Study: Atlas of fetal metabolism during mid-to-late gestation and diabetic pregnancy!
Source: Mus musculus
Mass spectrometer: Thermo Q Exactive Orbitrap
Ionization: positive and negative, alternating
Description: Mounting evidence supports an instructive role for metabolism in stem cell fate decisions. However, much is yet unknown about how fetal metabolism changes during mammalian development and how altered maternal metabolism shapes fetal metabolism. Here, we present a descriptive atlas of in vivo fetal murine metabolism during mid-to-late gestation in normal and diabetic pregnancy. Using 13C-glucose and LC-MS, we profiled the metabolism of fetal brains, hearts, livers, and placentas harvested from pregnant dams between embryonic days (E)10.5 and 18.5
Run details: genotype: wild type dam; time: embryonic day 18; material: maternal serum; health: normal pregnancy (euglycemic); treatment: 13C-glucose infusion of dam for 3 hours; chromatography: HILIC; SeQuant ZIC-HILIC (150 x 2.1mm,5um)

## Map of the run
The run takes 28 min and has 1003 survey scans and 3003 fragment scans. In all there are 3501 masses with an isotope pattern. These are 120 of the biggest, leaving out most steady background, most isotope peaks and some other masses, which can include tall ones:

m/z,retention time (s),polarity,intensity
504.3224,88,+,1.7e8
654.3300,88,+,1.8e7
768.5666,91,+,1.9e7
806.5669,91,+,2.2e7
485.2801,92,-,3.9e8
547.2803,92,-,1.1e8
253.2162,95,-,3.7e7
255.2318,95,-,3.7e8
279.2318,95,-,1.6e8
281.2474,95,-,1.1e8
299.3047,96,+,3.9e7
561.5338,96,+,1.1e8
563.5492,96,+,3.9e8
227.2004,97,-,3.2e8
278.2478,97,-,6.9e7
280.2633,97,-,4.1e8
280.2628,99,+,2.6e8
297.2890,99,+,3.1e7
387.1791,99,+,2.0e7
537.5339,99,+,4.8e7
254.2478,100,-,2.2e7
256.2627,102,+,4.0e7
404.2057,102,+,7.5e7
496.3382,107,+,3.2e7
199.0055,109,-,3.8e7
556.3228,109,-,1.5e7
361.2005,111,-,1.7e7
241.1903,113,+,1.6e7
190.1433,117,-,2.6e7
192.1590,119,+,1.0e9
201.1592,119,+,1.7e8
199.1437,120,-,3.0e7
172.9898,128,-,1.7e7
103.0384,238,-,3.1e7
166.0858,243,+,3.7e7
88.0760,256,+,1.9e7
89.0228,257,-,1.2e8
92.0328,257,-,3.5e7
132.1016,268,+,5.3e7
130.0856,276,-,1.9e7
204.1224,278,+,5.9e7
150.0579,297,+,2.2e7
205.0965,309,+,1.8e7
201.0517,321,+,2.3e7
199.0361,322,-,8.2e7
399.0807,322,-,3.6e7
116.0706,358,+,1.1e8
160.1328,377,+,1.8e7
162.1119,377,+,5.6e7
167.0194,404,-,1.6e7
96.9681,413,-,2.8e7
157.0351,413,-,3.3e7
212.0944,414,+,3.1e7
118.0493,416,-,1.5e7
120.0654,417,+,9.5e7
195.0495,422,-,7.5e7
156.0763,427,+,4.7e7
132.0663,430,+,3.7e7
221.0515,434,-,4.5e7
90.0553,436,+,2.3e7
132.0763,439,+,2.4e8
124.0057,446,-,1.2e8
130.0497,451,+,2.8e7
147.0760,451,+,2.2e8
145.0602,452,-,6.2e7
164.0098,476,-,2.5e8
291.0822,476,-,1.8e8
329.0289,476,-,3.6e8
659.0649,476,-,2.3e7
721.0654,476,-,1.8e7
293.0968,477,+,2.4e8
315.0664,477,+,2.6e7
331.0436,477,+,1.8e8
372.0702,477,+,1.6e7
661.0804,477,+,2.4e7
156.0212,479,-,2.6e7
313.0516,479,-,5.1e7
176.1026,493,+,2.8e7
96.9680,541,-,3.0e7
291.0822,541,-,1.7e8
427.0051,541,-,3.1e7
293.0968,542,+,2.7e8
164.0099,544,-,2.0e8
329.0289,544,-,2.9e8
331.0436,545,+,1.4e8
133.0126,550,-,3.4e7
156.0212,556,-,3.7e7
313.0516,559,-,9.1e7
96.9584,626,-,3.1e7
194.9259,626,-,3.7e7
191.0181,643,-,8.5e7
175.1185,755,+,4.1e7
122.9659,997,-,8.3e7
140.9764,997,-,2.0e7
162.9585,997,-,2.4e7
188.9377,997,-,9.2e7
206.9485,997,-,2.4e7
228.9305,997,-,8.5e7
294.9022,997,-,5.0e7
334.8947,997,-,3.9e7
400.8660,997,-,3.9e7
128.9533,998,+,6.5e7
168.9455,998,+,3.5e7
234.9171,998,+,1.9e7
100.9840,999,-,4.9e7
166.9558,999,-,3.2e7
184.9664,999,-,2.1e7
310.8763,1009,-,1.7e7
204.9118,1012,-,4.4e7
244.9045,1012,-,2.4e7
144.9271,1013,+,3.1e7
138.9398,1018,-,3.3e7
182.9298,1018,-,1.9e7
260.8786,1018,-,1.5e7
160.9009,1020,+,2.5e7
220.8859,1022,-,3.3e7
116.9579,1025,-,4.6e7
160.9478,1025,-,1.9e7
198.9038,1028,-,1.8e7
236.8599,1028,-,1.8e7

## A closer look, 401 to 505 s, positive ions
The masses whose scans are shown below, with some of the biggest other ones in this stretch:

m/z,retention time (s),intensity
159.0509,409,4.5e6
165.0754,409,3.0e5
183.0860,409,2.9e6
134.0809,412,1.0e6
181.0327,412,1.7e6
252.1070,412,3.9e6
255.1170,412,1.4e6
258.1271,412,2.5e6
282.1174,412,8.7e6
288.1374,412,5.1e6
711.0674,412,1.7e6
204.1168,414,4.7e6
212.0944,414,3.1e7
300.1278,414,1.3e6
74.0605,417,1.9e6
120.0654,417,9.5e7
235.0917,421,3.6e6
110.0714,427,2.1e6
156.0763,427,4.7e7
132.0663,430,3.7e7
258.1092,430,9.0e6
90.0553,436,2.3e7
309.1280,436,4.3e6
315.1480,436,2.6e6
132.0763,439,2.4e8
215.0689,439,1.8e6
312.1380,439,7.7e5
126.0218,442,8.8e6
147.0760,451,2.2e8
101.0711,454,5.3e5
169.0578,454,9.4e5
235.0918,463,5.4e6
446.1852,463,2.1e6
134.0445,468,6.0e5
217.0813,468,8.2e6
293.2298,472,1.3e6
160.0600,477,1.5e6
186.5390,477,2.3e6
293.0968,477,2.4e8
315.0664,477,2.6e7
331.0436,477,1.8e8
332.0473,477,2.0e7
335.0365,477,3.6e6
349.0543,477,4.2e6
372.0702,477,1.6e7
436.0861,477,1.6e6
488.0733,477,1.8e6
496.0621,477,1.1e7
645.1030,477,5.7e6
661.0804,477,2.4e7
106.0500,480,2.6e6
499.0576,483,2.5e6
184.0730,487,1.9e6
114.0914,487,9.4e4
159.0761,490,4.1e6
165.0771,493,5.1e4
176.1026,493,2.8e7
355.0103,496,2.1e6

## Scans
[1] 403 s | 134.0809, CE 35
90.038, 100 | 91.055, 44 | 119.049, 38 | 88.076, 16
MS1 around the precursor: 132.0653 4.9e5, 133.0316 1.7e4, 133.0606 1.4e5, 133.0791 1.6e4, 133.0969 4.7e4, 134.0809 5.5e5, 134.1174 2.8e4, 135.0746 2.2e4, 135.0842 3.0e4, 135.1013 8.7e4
Precursor loses CH2O2 to 88.076. The ion is C5H12NO3+. This scan alone may not settle the call. Much of the strong signal is not assigned to this ion.

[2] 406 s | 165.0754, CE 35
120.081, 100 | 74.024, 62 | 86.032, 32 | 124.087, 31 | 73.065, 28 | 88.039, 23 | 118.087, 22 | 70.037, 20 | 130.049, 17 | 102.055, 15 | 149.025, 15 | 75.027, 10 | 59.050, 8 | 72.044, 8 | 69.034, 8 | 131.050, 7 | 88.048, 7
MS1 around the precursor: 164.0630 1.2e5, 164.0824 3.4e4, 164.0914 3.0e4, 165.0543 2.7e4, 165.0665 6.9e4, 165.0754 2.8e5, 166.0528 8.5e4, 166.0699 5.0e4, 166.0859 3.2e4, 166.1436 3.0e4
Small ions: 102.055 C4H8NO2+, 88.039 C3H6NO2+, 72.044 C3H6NO+, 59.050 C3H7O+.

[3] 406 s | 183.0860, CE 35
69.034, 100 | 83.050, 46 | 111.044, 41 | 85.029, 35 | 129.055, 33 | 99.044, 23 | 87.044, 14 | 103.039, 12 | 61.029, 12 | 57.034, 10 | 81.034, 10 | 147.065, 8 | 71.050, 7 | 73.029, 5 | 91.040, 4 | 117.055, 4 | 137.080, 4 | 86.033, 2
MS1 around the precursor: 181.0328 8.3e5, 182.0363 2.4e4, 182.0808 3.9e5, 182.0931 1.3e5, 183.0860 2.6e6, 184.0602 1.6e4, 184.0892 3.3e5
Level 3: C6H14O6 | [M+H]+ | Mannitol or isomer | OCC(O)C(O)C(O)C(O)CO Stereochemistry is not determined. Belongs to Organic oxygen compounds / Organooxygen compounds.

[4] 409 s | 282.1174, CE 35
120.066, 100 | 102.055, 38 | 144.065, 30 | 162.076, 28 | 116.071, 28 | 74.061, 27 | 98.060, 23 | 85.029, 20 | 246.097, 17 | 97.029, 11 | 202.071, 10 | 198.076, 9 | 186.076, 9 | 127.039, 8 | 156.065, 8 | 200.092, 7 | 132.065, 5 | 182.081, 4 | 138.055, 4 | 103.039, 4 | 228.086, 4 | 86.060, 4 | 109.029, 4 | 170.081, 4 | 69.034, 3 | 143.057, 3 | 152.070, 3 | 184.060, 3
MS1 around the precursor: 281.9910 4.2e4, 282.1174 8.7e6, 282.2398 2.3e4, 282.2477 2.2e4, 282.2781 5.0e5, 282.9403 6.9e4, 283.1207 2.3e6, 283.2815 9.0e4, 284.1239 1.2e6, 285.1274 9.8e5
The ion is C10H20NO8+. (p = 0.99)

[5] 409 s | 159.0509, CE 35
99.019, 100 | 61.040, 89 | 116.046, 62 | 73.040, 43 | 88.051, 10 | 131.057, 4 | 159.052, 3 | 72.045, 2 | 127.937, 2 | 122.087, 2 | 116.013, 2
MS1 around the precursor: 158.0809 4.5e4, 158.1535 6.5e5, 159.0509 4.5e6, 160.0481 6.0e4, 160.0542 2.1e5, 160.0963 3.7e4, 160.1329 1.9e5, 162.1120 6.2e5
Peaks explained: 116.046 C3H6N3O2+, 99.019 C3H3N2O2+. Allantoin, C4H6N4O3, [M+H]+, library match (level 2). SMILES NC(=O)NC1NC(=O)NC1=O The spectrum does not separate it from allantonin (NC(=O)Nc1[nH]c(=O)[nH]c1O).

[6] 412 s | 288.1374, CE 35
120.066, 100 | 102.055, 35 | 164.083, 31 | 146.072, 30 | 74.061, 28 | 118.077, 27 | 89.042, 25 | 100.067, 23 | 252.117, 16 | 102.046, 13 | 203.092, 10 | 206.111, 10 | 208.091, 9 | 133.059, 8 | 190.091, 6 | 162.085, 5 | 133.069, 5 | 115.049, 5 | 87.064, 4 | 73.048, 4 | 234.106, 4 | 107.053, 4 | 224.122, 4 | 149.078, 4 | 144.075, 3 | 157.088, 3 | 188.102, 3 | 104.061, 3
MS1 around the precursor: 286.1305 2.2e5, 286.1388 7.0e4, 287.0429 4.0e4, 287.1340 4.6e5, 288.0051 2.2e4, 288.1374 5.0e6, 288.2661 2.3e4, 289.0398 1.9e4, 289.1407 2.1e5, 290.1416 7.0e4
Precursor loses 2 H2O to 252.117. Small ions: 120.066 C4H10NO3+, 102.055 C4H8NO2+, 74.061 C3H8NO+. Candidate ion formulas, none certain: C12H22N3O3S+ 0.17.

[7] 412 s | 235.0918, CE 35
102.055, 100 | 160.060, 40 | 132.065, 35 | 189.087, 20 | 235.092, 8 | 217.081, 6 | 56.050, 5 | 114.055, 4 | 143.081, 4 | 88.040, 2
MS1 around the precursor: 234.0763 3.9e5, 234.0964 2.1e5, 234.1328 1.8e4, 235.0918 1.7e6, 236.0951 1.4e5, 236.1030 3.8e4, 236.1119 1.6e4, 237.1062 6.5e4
Precursor loses CH2O2 to 189.087, C2H5NO2 to 160.060. [M+H]+ of C8H14N2O6, probably Ethylenediaminetriacetic acid, O=C(O)CNCCN(CC(=O)O)CC(=O)O. (p = 0.71). Class: Carboxylic acids and derivatives.
Possible structures for C8H14N2O6 [M+H]+ (probability): Ethylenediaminetriacetic acid, O=C(O)CNCCN(CC(=O)O)CC(=O)O: 71%; none of these: 29%

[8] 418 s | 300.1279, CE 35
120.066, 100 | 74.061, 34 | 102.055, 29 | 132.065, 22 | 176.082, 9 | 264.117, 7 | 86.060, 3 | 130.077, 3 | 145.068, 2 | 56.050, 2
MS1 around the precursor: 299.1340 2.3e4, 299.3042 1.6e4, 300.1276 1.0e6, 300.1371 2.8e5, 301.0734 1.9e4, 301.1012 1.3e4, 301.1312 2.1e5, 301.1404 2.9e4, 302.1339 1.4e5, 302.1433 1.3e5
Precursor loses C6H12O6 to 120.066. Tentative composition C10H22NO9+. This ion alone may not settle the call. (p = 0.88)

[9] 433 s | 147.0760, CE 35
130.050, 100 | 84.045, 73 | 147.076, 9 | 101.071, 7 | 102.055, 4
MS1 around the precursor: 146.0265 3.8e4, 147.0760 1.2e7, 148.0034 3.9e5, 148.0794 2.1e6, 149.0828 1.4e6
[M+H]+, C5H10N2O3, NC(=O)CCC(N)C(=O)O, Glutamine [level 2]

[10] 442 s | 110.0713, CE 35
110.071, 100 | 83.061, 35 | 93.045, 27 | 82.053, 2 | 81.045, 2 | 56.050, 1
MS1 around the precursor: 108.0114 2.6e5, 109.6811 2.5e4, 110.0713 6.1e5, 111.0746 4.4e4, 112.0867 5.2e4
Likely formula C5H7N3 ([M+H]+, ion C5H8N3+). (p = 0.91).
Possible structures for C5H7N3 [M+H]+ (probability): 2-(1H-imidazol-5-yl)ethenamine, NC=Cc1cnc[nH]1: 7%; 3,4-diaminopyridine, N=c1cc[nH]cc1N: 4%; none of these: 89%

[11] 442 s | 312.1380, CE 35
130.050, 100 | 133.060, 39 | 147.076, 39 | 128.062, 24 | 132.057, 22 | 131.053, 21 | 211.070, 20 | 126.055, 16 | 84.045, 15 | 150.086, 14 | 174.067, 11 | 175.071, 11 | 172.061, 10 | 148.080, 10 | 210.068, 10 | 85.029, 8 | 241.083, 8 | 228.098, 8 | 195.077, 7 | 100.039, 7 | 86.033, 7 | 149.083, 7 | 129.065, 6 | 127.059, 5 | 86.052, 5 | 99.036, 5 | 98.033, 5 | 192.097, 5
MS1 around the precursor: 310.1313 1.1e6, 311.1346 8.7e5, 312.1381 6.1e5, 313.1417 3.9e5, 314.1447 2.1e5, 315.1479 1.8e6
Precursor loses C6H10O5 to 150.086. Small ions: 147.076 C5H11N2O3+, 130.050 C5H8NO3+, 100.039 C4H6NO2+, 85.029 C4H5O2+, 84.045 C4H6NO+.

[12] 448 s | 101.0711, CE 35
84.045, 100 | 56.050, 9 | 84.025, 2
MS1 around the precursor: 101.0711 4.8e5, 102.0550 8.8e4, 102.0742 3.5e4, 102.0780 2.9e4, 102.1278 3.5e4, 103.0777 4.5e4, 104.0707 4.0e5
Assigned product ions: 84.045 C4H6NO+, 56.050 C3H6N+. The ion is C4H9N2O+. (p = 1.00)

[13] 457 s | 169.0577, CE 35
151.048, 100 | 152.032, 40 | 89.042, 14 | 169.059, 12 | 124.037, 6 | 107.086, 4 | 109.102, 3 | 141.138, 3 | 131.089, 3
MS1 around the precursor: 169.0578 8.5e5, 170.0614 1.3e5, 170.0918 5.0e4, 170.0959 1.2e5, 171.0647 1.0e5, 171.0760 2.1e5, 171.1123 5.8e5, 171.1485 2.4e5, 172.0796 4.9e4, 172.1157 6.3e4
This mass peaks at the same time as that of scan 9, and the two masses fit one molecule, C5H10N2O3, as [M+H]+ there and [M+Na]+ here. Assigned product ions: 152.032 C5H7NNaO3+, 151.048 C5H8N2NaO2+, 124.037 C4H7NNaO2+. Glutamine, NC(=O)CCC(N)C(=O)O; C5H10N2O3, [M+Na]+. No standard was run. (p = 0.93).
Possible structures for C5H10N2O3 [M+Na]+ (probability): Glutamine, NC(=O)CCC(N)C(=O)O: 93%; none of these: 7%

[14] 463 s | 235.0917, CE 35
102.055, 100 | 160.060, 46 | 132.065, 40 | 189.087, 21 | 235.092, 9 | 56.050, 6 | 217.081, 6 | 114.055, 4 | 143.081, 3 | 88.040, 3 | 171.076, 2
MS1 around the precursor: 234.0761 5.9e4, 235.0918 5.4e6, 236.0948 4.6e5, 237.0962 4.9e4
Precursor loses CH2O2 to 189.087, C2H5NO2 to 160.060. [M+H]+ of C8H14N2O6, probably Ethylenediaminetriacetic acid, O=C(O)CNCCN(CC(=O)O)CC(=O)O. (p = 0.71). Class: Carboxylic acids and derivatives.
Possible structures for C8H14N2O6 [M+H]+ (probability): Ethylenediaminetriacetic acid, O=C(O)CNCCN(CC(=O)O)CC(=O)O: 71%; none of these: 29%

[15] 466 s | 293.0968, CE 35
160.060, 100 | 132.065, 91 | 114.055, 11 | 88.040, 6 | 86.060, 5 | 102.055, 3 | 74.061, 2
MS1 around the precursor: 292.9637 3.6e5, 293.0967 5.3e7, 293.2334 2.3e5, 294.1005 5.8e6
Fragment formulas: 160.060 C6H10NO4+, 132.065 C5H10NO3+. Putatively EDTA (C10H16N2O8, [M+H]+): O=C(O)CN(CCN(CC(=O)O)CC(=O)O)CC(=O)O. (Organic acids and derivatives > Carboxylic acids and derivatives)

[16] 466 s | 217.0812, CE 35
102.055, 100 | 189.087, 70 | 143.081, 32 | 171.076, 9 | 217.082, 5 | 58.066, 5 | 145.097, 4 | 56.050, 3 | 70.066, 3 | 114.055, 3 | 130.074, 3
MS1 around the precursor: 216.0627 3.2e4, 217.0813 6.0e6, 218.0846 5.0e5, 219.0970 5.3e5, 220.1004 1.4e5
Likely formula C8H12N2O5 ([M+H]+, ion C8H13N2O5+). (p = 0.86).
Possible structures (probability): 2-[4-(carboxymethyl)-3-oxopiperazin-1-yl]acetic acid, O=C(O)CN1CCN(CC(=O)O)C(=O)C1 as [M+H]+: 22%; Ethylenediaminetriacetic acid, O=C(O)CNCCN(CC(=O)O)CC(=O)O as [M+H-H2O]+: 11%; none of these: 67%

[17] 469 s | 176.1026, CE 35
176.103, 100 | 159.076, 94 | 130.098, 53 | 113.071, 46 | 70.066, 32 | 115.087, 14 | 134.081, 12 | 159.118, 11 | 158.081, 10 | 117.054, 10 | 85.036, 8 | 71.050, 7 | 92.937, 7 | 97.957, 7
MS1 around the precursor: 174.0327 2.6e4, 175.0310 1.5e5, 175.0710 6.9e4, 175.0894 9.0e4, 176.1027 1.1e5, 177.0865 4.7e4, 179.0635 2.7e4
Precursor loses NH3 to 159.076, CH2O2 to 130.098. [M+H]+ of C6H13N3O3, probably Citrulline, NC(=O)NCCCC(N)C(=O)O. (p = 0.89). Class: Carboxylic acids and derivatives.
Possible structures for C6H13N3O3 [M+H]+ (probability): Citrulline, NC(=O)NCCCC(N)C(=O)O: 89%; none of these: 11%

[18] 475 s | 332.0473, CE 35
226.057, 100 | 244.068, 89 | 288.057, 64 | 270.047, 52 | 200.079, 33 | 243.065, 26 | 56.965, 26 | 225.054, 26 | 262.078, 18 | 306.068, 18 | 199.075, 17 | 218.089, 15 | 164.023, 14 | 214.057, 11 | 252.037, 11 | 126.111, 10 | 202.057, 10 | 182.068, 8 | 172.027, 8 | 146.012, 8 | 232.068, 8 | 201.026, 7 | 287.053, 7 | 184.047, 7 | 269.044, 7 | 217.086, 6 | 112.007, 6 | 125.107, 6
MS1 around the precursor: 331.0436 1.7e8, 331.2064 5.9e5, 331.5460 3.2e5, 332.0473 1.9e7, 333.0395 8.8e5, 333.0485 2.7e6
Precursor loses CO2 to 288.057. Small ions: 125.107 C7H13N2+.

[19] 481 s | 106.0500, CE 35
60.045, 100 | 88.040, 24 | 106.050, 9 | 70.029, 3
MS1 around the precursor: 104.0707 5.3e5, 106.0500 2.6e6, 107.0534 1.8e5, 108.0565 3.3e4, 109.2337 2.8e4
SERINE, NC(CO)C(=O)O; C3H7NO3, [M+H]+. No standard was run. (p = 0.92). Class: Carboxylic acids and derivatives.
Possible structures for C3H7NO3 [M+H]+ (probability): SERINE, NC(CO)C(=O)O: 92%; none of these: 8%

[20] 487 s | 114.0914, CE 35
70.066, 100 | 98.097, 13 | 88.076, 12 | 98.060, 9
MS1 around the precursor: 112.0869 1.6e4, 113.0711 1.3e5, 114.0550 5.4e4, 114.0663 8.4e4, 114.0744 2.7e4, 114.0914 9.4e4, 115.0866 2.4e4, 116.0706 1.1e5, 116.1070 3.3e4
Fragment formulas: 98.060 C5H8NO+, 88.076 C4H10NO+, 70.066 C4H8N+. Likely formula C6H11NO ([M+H]+, ion C6H12NO+). (p = 0.81) The spectrum may be mixed.
Possible structures for C6H13NO2 [M+H-H2O]+ (probability): 4-(2-Hydroxyethyl)morpholine, OCCN1CCOCC1: 10%; none of these: 90%

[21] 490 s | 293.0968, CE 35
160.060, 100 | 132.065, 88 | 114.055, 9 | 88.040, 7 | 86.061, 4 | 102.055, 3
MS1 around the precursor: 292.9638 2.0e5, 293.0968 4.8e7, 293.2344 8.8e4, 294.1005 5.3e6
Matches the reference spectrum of EDTA. Formula C10H16N2O8, ion [M+H]+, structure O=C(O)CN(CCN(CC(=O)O)CC(=O)O)CC(=O)O.

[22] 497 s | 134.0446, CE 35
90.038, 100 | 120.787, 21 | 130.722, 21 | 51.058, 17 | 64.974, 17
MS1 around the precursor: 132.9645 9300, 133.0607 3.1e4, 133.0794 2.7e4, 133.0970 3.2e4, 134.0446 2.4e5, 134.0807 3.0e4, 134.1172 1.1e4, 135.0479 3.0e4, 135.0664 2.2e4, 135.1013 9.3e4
Tentative composition C4H8NO4+. Much of the strong signal is not assigned to this ion.

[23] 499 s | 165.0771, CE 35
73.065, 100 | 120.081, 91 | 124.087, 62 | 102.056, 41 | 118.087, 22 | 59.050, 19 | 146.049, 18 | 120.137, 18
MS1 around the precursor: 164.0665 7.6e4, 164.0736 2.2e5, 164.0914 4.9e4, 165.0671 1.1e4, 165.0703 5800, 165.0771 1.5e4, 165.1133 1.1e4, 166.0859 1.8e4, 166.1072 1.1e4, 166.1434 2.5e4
Small ions: 120.081 C8H10N+, 102.056 C4H8NO2+, 73.065 C4H9O+, 59.050 C3H7O+. The spectrum may be mixed.

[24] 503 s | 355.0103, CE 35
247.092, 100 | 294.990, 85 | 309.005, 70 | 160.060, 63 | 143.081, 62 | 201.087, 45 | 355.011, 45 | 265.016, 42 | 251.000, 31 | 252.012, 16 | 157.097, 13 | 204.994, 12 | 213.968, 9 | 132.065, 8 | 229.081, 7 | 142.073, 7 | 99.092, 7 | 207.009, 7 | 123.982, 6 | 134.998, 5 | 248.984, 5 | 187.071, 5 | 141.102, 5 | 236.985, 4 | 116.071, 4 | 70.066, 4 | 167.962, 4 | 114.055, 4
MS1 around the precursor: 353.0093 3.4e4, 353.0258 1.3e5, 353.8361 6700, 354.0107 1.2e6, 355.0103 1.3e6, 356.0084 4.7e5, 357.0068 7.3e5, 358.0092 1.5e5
Precursor loses CH2O2 to 309.005, C2H4O2 to 294.990. Small ions: 132.065 C5H10NO3+, 99.092 C5H11N2+.

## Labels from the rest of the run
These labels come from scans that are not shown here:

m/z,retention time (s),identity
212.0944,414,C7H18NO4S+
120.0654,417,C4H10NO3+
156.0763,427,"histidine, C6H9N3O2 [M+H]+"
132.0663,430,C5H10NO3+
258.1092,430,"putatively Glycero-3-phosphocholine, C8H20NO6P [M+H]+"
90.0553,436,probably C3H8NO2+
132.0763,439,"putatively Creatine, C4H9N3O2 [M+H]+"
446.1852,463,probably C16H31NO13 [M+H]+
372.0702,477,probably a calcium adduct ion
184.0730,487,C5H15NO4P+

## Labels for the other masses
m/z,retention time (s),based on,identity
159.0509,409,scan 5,"putatively Allantoin or an isomer, C4H6N4O3 [M+H]+"
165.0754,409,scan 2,unknown
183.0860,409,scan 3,"tentatively Mannitol or an isomer, C6H14O6 [M+H]+"
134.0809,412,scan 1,probably C5H12NO3+ (the spectrum may be mixed)
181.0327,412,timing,probably [M+Na]+ of the molecule that gives 159.0509 (putatively Allantoin or an isomer)
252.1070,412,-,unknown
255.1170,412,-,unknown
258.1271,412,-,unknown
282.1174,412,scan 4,C10H20NO8+
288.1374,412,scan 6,unknown
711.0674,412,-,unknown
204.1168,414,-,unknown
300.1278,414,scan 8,tentatively C10H22NO9+
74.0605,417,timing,probably an in-source fragment of the molecule that gives 300.1278 (tentatively C10H22NO9+)
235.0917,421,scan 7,"likely Ethylenediaminetriacetic acid, C8H14N2O6 [M+H]+"
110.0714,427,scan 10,probably C5H7N3 [M+H]+
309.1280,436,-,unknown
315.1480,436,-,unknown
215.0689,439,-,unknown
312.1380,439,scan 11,unknown
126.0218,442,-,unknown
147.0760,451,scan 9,"putatively Glutamine, C5H10N2O3 [M+H]+"
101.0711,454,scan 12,C4H9N2O+
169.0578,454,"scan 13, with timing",probably [M+Na]+ of the molecule that gives 147.0760 (putatively Glutamine)
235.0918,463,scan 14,"likely Ethylenediaminetriacetic acid, C8H14N2O6 [M+H]+"
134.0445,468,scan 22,tentatively C4H8NO4+ (the spectrum may be mixed)
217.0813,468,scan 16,probably C8H12N2O5 [M+H]+
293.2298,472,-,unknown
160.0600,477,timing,"probably an in-source fragment of the molecule that gives 293.0968 (putatively EDTA), usually a lab contaminant"
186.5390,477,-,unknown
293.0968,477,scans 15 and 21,"putatively EDTA, C10H16N2O8 [M+H]+, usually a lab contaminant"
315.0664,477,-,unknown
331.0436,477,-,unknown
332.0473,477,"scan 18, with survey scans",probably an isotope peak of 331.0436
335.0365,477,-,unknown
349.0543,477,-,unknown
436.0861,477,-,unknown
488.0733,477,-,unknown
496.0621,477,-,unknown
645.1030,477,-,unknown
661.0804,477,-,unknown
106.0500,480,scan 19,"SERINE, C3H7NO3 [M+H]+"
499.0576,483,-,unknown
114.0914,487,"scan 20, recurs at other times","probably C6H11NO [M+H]+ (the spectrum may be mixed) (perhaps background, or a peak's tail)"
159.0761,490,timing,probably [M+H-NH3]+ of the molecule that gives 176.1026 (likely Citrulline)
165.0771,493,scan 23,unknown
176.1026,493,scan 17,"likely Citrulline, C6H13N3O3 [M+H]+"
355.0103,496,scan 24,unknown

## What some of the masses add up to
- At 409 s, 2 masses probably come from one molecule, putatively Allantoin or an isomer (C4H6N4O3): 159.0509 [M+H]+ and 181.0327 [M+Na]+.
- At 451 s, 2 masses probably come from one molecule, putatively Glutamine (C5H10N2O3): 147.0760 [M+H]+ and 169.0578 [M+Na]+.
- At 477 s, 2 masses probably come from one molecule, putatively EDTA (C10H16N2O8), usually a lab contaminant: 293.0968 [M+H]+ and 160.0600 fragment.
- At 493 s, 2 masses probably come from one molecule, likely Citrulline (C6H13N3O3): 176.1026 [M+H]+ and 159.0761 [M+H-NH3]+.